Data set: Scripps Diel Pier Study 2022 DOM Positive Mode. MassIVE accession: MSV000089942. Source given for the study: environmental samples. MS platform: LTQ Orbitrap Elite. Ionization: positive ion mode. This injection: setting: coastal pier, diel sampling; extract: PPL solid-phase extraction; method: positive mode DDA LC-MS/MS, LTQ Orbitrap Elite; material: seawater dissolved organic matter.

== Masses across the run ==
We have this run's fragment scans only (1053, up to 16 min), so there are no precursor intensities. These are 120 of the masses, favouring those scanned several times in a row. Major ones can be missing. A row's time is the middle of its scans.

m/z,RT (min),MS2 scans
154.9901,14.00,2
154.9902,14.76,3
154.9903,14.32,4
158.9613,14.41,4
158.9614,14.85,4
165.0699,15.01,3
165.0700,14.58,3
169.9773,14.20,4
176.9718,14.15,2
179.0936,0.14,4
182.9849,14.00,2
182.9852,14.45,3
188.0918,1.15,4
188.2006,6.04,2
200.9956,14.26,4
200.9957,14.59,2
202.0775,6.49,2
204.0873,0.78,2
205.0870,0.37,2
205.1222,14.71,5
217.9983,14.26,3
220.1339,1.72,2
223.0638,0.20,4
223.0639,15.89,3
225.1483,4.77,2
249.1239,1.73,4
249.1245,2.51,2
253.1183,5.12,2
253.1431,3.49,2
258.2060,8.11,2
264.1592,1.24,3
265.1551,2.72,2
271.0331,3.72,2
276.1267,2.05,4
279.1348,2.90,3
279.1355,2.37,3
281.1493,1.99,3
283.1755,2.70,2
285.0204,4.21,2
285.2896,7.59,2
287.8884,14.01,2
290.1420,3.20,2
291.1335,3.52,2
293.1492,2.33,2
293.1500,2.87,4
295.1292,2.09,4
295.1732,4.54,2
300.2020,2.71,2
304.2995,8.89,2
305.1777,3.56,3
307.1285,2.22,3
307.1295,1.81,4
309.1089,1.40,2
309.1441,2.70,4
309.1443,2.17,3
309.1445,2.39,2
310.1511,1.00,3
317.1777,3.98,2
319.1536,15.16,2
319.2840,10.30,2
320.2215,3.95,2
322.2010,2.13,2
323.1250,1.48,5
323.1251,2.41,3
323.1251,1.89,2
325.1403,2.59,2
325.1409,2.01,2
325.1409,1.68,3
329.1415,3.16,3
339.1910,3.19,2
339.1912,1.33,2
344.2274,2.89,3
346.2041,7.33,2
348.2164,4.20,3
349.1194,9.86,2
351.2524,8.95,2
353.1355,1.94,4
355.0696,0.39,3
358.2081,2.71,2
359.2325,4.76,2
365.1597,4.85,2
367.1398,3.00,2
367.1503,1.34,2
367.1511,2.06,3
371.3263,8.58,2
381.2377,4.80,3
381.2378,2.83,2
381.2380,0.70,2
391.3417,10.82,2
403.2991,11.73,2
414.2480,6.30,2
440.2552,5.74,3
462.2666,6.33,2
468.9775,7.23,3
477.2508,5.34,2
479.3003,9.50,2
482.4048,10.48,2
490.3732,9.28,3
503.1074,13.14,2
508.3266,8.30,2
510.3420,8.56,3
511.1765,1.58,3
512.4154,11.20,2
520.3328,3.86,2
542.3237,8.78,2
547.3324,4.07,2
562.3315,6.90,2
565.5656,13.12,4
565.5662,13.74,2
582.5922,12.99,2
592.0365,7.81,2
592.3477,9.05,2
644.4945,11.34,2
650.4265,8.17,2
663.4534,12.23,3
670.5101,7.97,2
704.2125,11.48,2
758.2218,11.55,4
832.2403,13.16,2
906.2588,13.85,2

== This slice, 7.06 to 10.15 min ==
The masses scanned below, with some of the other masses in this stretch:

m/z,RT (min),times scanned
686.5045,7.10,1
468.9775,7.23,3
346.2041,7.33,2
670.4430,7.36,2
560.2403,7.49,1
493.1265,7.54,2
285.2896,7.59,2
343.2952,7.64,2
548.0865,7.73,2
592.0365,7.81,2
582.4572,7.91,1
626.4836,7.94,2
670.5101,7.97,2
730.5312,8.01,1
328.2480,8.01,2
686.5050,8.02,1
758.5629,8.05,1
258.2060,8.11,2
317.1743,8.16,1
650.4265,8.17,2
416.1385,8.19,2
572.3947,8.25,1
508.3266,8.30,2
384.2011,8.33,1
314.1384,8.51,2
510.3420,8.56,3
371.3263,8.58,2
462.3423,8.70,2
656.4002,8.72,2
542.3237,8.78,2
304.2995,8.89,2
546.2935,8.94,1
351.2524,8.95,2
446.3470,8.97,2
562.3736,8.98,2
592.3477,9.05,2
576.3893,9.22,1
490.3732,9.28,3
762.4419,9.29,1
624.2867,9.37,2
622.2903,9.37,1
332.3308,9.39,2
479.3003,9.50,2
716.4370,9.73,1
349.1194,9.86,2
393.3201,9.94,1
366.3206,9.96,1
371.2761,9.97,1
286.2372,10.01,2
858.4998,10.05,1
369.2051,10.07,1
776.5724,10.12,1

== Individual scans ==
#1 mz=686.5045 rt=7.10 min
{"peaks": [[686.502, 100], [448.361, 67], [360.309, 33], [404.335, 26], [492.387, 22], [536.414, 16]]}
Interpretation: Tentative composition C34H72NO12+.
Peak assignments:
  686.502 C34H72NO12+ (precursor)
  536.414 C28H58NO8+
  492.387 C26H54NO7+
  448.361 C24H50NO6+
  404.335 C22H46NO5+
  360.309 C20H42NO4+
Possible structures for C34H71NO12 [M+H]+ (probability):
  CCCCCCCCCCN(CCOCCOCCOCCOCCOCCO)CCOCCOCCOCCOCCOCCO (in silico) 13%
  something else 87%

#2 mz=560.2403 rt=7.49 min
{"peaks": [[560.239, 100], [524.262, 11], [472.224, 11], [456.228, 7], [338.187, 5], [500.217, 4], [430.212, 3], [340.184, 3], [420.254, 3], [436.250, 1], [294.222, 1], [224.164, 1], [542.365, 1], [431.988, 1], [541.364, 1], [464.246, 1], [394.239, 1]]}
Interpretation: Precursor loses HCl to 524.262, C2H4O2 to 500.217. Formula: undetermined. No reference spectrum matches.

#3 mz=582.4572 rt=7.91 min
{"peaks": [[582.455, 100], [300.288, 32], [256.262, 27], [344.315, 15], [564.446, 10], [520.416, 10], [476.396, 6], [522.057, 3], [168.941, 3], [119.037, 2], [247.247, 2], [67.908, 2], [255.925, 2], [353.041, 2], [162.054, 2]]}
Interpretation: Ranked ion formulas (unconfirmed): C30H64NO9+ 0.93. The first would be C30H63NO9 as [M+H]+. Assuming C30H64NO9+: assigned product ions: 564.446 C30H62NO8+, 344.315 C20H42NO3+, 300.288 C18H38NO2+, 256.262 C16H34NO+, 162.054 C9H8NO2+. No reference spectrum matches.

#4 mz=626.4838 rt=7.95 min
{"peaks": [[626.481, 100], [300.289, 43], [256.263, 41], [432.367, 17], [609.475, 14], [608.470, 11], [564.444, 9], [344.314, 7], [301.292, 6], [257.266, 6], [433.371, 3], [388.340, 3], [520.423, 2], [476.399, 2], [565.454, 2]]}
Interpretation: Precursor loses H2O to 608.470. Ranked ion formulas (unconfirmed): C32H68NO10+ 0.85. The first would be C32H67NO10 as [M+H]+. Assuming C32H68NO10+: peaks explained: 608.470 C32H66NO9+, 564.444 C30H62NO8+, 432.367 C24H50NO5+, 388.340 C22H46NO4+, 344.314 C20H42NO3+, 300.289 C18H38NO2+, 256.263 C16H34NO+. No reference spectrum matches.

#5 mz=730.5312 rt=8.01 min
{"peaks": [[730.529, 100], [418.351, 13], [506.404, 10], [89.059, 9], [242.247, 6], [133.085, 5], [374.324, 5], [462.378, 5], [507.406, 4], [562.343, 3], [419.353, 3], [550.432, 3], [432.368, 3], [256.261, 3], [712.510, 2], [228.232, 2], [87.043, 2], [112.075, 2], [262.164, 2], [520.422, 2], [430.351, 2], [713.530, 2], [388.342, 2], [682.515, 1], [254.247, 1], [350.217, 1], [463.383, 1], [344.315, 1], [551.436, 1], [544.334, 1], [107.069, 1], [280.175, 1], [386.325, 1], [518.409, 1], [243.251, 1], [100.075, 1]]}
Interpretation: Tentative composition C36H76NO13+. This spectrum alone may not be enough to confirm it.
Peak assignments:
  730.529 C36H76NO13+ (precursor)
  506.404 C27H56NO7+
  462.378 C25H52NO6+
  418.351 C23H48NO5+
  386.325 C22H44NO4+
  350.217 C16H32NO7+
  344.315 C20H42NO3+
  262.164 C12H24NO5+
  254.247 C16H32NO+
  242.247 C15H32NO+
  228.232 C14H30NO+
  133.085 C6H13O3+
  107.069 C4H11O3+
  89.059 C4H9O2+
  87.043 C4H7O2+

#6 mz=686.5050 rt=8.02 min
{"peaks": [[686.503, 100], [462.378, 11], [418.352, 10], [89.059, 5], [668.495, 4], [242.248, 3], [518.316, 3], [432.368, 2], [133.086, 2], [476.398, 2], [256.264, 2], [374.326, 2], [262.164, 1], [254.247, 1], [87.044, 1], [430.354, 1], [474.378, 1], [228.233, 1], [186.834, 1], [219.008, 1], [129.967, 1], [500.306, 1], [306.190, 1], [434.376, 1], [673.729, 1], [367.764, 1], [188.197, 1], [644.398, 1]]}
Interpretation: Low-mass fragments fit 133.086 C6H13O3+, 89.059 C4H9O2+, 87.044 C4H7O2+. Possible markers: 133.086 (polyethylene glycol unit), 89.059 (polyethylene glycol unit). Formula: undetermined. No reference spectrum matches.

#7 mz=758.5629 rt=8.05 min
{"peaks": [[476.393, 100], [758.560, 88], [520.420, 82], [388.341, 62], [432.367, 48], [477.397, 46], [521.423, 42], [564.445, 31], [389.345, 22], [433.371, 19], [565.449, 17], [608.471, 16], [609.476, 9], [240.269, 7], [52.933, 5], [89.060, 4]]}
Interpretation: Tentative composition C38H80NO13+.
Peak assignments:
  758.560 C38H80NO13+ (precursor)
  608.471 C32H66NO9+
  564.445 C30H62NO8+
  520.420 C28H58NO7+
  476.393 C26H54NO6+
  432.367 C24H50NO5+
  388.341 C22H46NO4+
  89.060 C4H9O2+
Possible structures for C38H79NO13 [M+H]+ (probability):
  CCCCCCCCCCCCN(CCOCCOCCOCCOCCO)CCOCCOCCOCCOCCOCCOCCOCCO (in silico) 9%
  CCCCCCCCCCCCN(CCOCCOCCOCCOCCOCCO)CCOCCOCCOCCOCCOCCOCCO (in silico) 5%
  something else 86%

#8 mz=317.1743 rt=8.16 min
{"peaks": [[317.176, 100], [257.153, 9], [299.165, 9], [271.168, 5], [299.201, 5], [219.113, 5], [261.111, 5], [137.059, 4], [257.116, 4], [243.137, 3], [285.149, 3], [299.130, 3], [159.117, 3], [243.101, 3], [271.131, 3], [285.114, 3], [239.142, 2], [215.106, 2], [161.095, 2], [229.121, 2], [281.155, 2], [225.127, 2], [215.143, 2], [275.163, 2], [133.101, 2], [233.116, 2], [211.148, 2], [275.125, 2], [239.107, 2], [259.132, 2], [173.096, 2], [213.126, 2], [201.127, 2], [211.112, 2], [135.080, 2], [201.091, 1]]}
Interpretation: Precursor loses CH2O2 to 271.168, C2H6O to 271.131, C4H8 to 261.111, C2H4O2 to 257.153. Low-mass fragments fit 159.117 C12H15+, 137.059 C8H9O2+, 135.080 C9H11O+, 133.101 C10H13+. Formula: undetermined. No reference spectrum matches.

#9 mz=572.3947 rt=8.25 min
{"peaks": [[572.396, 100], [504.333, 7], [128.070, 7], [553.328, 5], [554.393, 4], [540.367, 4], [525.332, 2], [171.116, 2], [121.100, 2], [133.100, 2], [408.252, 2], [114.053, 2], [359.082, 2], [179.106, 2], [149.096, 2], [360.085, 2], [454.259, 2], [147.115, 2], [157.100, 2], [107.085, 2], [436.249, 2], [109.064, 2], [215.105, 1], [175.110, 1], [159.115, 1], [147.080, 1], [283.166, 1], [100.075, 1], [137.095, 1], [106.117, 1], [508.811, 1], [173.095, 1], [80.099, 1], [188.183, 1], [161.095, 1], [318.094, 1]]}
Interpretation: Precursor loses CH4O to 540.367. Low-mass fragments fit 173.095 C12H13O+, 171.116 C13H15+, 157.100 C12H13+, 149.096 C10H13O+, 137.095 C9H13O+, 133.100 C10H13+, 128.070 C6H10NO2+, 107.085 C8H11+, 100.075 C5H10NO+. Formula: undetermined. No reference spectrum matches.

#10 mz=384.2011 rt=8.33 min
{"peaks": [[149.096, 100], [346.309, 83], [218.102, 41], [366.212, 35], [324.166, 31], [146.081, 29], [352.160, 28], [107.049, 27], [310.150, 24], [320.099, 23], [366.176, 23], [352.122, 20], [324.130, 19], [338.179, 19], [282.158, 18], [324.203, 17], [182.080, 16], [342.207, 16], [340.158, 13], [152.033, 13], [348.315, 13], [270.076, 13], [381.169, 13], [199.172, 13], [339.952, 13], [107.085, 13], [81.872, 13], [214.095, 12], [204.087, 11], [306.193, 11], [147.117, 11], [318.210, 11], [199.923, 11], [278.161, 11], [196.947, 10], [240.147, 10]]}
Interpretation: Ion formula C19H30NO7+; adduct and structure open. A better scan would help confirm this.

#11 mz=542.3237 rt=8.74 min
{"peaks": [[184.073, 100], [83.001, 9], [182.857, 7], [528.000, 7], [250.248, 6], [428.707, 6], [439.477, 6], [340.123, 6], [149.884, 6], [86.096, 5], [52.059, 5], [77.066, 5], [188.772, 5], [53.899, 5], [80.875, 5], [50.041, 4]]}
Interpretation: Ion C28H49NO7P+, likely [M+H]+ of C28H48NO7P; structure open. Class: Glycerophospholipids.
Peak assignments:
  184.073 C5H15NO4P+
  86.096 C5H12N+

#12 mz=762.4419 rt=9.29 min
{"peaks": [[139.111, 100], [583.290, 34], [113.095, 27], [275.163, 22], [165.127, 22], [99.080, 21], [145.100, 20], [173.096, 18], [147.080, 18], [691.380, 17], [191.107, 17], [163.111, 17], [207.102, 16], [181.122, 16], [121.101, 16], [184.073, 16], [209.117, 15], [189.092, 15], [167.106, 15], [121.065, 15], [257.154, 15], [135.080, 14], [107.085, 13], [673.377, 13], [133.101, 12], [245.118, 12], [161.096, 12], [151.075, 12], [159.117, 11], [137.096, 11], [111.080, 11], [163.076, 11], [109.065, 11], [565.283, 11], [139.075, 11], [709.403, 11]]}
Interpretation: Low-mass fragments fit 167.106 C10H15O2+, 165.127 C11H17O+, 163.111 C11H15O+, 145.100 C11H13+, 139.111 C9H15O+, 139.075 C8H11O2+, 137.096 C9H13O+, 133.101 C10H13+, 121.101 C9H13+, 121.065 C8H9O+, 113.095 C7H13O+, 111.080 C7H11O+, 107.085 C8H11+, 99.080 C6H11O+. Formula: undetermined. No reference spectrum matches.

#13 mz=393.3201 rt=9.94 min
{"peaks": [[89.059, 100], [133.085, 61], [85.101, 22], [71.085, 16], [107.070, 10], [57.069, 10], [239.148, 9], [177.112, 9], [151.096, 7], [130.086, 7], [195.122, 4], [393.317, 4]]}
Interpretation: Ion C21H45O6+, likely [M+H]+ of C21H44O6; structure open. Class: Organooxygen compounds.
Peak assignments:
  393.317 C21H45O6+ (precursor)
  239.148 C10H23O6+
  195.122 C8H19O5+
  151.096 C6H15O4+
  107.070 C4H11O3+
  85.101 C6H13+
  71.085 C5H11+
  57.069 C4H9+
Possible structures for C21H44O6 [M+H]+ (probability):
  2-[2-[2-[2-(2-undecoxyethoxy)ethoxy]ethoxy]ethoxy]ethanol, CCCCCCCCCCCOCCOCCOCCOCCOCCO 43%
  CCCCCCCC(C)CCOCCOCCOCCOCCOCCO 3%
  CCCCCCC(C)CCCOCCOCCOCCOCCOCCO 3%
  something else 51%

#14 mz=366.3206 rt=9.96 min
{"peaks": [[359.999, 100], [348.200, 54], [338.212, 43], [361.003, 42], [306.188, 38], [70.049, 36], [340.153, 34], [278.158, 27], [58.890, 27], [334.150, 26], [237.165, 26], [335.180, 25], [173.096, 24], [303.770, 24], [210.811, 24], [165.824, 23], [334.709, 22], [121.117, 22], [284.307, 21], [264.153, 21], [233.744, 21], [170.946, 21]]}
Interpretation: Ion formula C19H44NO5+; adduct and structure open. A better scan would help confirm this.

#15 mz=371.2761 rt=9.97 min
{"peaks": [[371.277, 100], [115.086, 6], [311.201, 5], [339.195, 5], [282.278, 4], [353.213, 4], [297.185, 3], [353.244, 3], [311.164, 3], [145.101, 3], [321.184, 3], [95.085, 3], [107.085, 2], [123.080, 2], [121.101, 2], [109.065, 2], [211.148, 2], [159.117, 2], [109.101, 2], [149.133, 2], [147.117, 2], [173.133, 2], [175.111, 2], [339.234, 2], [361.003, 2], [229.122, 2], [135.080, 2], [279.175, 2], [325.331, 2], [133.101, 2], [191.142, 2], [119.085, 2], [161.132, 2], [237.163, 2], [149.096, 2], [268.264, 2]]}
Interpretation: Low-mass fragments fit 149.096 C10H13O+, 145.101 C11H13+, 135.080 C9H11O+, 133.101 C10H13+, 123.080 C8H11O+, 121.101 C9H13+, 119.085 C9H11+, 115.086 C5H11N2O+, 109.101 C8H13+, 109.065 C7H9O+, 107.085 C8H11+, 95.085 C7H11+. Formula: undetermined. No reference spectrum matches.

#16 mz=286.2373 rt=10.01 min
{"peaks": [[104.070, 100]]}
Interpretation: Ion formula C16H32NO3+; adduct and structure open.
Peak assignments:
  104.070 C4H10NO2+

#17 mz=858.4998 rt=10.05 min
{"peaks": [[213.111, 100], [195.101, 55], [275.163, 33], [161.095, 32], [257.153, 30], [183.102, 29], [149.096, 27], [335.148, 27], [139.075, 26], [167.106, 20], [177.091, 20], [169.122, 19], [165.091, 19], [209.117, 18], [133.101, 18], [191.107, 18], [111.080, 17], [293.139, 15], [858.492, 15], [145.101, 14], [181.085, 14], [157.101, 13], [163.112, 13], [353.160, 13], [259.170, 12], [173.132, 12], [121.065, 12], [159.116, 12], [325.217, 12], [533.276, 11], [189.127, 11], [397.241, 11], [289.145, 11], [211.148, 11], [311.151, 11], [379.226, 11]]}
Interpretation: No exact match. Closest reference: pectenotoxin 2, CC1=CC(C)CC2(C)CCC(O2)C23CCC(C)(CC(O2)C2OC(C)(CC2=O)C(O)C2CCC4(CCCC(O4)C(C)C(=O)OC4CC(C5(O)OCCC(C)C5O)OC4C=C1)O2)O3 ([M+NH4]+ 876.5104), shifted by -18.0106 (-H2O). Ion formula C47H72NO13+. The formula is firmer than the structure.
Peak assignments:
  858.492 C47H72NO13+ (precursor)
  353.160 C21H23NO4+•
  335.148 C18H23O6+
  293.139 C19H19NO2+•
  289.145 C20H19NO+•
  275.163 C17H23O3+
  257.153 C17H21O2+
  213.111 C11H17O4+
  209.117 C12H17O3+
  195.101 C11H15O3+
  191.107 C12H15O2+
  189.127 C13H17O+
  177.091 C11H13O2+
  169.122 C10H17O2+
  167.106 C10H15O2+
  165.091 C10H13O2+
  163.112 C11H15O+
  161.095 C11H13O+
  159.116 C12H15+
  149.096 C10H13O+
  145.101 C11H13+
  139.075 C8H11O2+
  133.101 C10H13+
  121.065 C8H9O+
  111.080 C7H11O+

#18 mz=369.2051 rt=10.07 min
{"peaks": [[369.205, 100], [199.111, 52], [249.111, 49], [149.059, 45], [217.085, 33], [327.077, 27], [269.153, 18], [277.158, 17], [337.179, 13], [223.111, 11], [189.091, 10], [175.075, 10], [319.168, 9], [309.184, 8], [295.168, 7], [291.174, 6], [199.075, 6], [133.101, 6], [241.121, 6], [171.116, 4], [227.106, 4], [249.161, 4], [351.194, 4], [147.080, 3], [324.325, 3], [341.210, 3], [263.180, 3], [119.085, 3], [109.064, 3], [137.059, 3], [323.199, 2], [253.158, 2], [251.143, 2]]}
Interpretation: Ion formula C23H29O4+; adduct and structure open.
Peak assignments:
  369.205 C23H29O4+ (precursor)
  351.194 C23H27O3+ (loss of H2O)
  341.210 C22H29O3+ (loss of CO)
  337.179 C22H25O3+ (loss of CH4O)
  323.199 C22H27O2+ (loss of CH2O2)
  319.168 C22H23O2+
  309.184 C21H25O2+ (loss of C2H4O2)
  295.168 C20H23O2+ (loss of C3H6O2)
  291.174 C21H23O+ (loss of C2H6O3)
  277.158 C20H21O+ (loss of C3H8O3)
  269.153 C18H21O2+
  253.158 C18H21O+
  251.143 C18H19O+
  249.111 C14H17O4+
  241.121 C16H17O2+
  227.106 C15H15O2+
  223.111 C16H15O+
  217.085 C13H13O3+
  199.111 C14H15O+
  199.075 C13H11O2+
  189.091 C12H13O2+
  175.075 C11H11O2+
  171.116 C13H15+
  149.059 C9H9O2+
  147.080 C10H11O+
  137.059 C8H9O2+
  133.101 C10H13+
  119.085 C9H11+
  109.064 C7H9O+

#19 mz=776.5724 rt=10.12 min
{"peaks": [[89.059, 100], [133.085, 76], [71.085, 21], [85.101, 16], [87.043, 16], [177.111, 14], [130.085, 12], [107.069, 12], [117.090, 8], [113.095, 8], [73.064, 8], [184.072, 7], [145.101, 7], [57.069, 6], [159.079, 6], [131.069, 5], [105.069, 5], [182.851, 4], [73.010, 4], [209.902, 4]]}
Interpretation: Ion C38H82NO14+, likely [M+NH4]+ of C38H78O14; structure open. Class: Organooxygen compounds.
Peak assignments:
  177.111 C8H17O4+
  145.101 C11H13+
  133.085 C6H13O3+
  131.069 C6H11O3+
  117.090 C6H13O2+
  113.095 C7H13O+
  107.069 C4H11O3+
  105.069 C8H9+
  89.059 C4H9O2+
  87.043 C4H7O2+
  85.101 C6H13+
  73.064 C4H9O+
  71.085 C5H11+
  57.069 C4H9+
Possible structures for C38H78O14 [M+NH4]+ (probability):
  CCCCCCCCCCCCOCCOCCOCCOCCOCCOCCOCCOCCOCCOCCOCCOCCOCCO 47%
  something else 53%

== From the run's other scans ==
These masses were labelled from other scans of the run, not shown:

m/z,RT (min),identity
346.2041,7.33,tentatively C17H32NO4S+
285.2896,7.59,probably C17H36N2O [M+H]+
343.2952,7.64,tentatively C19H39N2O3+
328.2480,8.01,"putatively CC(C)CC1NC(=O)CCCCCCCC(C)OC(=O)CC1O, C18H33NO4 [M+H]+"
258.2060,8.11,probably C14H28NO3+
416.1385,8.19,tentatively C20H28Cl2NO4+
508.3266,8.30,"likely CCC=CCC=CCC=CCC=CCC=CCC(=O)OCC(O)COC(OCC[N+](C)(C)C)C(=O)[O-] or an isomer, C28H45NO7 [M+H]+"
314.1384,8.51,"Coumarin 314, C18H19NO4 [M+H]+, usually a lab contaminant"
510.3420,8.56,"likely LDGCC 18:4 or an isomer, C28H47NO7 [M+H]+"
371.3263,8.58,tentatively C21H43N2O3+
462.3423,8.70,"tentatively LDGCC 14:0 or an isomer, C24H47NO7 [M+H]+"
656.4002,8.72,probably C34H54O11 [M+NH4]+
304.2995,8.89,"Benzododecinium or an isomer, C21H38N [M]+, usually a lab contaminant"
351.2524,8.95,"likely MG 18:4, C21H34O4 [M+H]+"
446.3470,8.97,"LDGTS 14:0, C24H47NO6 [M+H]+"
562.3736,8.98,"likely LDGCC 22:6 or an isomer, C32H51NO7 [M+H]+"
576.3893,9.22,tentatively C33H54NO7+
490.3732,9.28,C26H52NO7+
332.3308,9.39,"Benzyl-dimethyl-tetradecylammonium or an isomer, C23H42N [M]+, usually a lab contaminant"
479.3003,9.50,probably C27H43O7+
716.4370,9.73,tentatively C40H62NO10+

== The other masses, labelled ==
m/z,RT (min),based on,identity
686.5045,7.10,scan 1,tentatively C34H72NO12+
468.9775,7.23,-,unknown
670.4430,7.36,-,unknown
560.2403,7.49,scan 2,unknown
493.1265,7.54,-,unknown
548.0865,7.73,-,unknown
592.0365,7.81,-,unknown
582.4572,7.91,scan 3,unknown
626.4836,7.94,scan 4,unknown
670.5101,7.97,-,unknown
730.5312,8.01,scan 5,tentatively C36H76NO13+
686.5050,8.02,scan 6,unknown
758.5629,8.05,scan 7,tentatively C38H80NO13+
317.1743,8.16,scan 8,unknown
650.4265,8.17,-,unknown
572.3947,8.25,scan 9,unknown
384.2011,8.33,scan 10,probably C19H30NO7+
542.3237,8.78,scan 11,probably C28H48NO7P [M+H]+
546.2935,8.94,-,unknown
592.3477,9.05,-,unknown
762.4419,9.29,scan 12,unknown
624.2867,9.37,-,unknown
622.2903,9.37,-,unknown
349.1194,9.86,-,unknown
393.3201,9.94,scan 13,probably C21H44O6 [M+H]+
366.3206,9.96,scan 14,probably C19H44NO5+
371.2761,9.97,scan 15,unknown
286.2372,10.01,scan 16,C16H32NO3+
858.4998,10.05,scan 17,C47H72NO13+
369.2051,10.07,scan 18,C23H29O4+
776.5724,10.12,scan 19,probably C38H78O14 [M+NH4]+